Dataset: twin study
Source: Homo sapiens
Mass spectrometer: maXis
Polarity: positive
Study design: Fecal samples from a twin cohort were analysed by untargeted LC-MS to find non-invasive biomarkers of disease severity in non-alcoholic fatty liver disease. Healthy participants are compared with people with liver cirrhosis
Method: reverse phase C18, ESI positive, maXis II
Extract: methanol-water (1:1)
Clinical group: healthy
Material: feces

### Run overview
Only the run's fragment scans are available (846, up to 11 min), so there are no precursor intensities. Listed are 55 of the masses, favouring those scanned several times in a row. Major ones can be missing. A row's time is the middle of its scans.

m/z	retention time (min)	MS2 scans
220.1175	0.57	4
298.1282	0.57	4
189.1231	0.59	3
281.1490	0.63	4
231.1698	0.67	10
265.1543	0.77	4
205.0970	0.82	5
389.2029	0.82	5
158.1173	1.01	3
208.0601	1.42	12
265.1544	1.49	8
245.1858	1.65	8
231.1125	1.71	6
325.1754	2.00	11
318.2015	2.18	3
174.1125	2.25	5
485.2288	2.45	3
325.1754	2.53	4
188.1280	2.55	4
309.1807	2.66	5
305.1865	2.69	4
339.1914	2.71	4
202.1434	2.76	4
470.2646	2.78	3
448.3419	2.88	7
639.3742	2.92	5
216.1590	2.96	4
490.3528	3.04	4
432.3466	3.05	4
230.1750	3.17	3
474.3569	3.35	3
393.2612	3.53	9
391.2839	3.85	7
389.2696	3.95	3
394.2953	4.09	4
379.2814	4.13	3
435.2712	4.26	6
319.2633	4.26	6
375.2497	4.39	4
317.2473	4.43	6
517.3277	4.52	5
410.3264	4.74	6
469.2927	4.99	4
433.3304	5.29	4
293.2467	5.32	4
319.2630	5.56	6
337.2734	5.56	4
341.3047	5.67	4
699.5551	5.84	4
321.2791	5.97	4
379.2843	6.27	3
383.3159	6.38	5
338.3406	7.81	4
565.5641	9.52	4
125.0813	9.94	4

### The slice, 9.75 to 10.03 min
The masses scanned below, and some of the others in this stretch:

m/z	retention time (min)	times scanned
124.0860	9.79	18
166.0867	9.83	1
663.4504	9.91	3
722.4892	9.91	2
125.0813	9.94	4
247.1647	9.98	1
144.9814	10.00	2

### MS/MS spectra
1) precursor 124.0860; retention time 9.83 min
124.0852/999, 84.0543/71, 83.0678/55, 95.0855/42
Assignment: The ion is C6H10N3+. This scan alone may not settle the call.

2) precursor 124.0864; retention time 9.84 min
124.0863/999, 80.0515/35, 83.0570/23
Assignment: The ion is C6H10N3+. This scan alone may not settle the call.

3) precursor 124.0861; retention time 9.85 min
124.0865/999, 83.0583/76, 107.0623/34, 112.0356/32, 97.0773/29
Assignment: Tentative composition C6H10N3+.

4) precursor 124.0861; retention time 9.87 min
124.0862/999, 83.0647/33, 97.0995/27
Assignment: The ion is C6H10N3+. This scan alone may not settle the call.

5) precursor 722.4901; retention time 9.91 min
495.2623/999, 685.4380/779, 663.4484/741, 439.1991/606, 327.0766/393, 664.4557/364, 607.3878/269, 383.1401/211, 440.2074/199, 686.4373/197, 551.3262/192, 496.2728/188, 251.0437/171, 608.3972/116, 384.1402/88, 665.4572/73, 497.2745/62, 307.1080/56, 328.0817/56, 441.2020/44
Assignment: Tentative composition C44H69NO5P+.
Fragment ions:
- 664.4557 C42H65O4P+•
- 663.4484 C42H64O4P+ (C2H5NO lost)
- 607.3878 C38H56O4P+
- 551.3262 C34H48O4P+
- 496.2728 C30H41O4P+•
- 495.2623 C30H40O4P+
- 440.2074 C26H33O4P+•
- 439.1991 C26H32O4P+
- 327.0766 C18H16O4P+
- 307.1080 C16H20O4P+

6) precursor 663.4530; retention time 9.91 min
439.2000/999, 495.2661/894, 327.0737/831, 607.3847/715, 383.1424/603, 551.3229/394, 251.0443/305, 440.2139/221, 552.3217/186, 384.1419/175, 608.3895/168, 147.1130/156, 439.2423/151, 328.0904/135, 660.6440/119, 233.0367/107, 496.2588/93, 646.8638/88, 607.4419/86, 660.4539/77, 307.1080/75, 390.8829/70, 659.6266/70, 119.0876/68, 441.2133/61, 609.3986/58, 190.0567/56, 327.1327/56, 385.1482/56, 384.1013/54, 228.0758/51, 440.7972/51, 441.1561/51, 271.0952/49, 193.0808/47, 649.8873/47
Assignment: The ion is C42H64O4P+. This scan alone may not settle the call.

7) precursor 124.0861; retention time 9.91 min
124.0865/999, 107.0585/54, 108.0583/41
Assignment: The ion is C6H10N3+. This scan alone may not settle the call.

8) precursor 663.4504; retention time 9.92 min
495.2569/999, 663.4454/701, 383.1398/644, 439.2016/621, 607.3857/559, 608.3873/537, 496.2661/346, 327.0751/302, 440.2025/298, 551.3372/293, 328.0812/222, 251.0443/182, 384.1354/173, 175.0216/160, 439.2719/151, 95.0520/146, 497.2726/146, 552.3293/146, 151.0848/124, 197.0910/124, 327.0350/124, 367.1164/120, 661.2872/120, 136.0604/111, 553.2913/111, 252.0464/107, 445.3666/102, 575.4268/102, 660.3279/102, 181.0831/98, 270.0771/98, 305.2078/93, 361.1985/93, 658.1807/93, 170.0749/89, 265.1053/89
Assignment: Losses from the precursor: C4H8 to 607.3857. No formula scored well. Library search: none.

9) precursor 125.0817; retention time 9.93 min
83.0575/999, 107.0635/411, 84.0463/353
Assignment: Tentative composition C5H9N4+. This scan alone may not settle the call.

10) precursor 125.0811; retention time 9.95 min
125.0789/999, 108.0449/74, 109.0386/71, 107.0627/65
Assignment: Tentative composition C5H9N4+. This scan alone may not settle the call.

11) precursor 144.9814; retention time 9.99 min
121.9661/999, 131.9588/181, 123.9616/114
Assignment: Reads as inorganic or metal-containing ion.

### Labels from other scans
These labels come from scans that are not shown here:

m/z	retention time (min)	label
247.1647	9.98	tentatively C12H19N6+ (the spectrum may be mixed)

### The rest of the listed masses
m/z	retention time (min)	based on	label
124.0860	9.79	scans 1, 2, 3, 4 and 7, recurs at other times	probably C6H10N3+ (perhaps background, or a peak's tail)
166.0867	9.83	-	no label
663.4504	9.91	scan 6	probably C42H64O4P+
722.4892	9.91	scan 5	tentatively C44H69NO5P+
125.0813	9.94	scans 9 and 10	tentatively C5H9N4+
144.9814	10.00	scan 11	probably an inorganic or metal-containing ion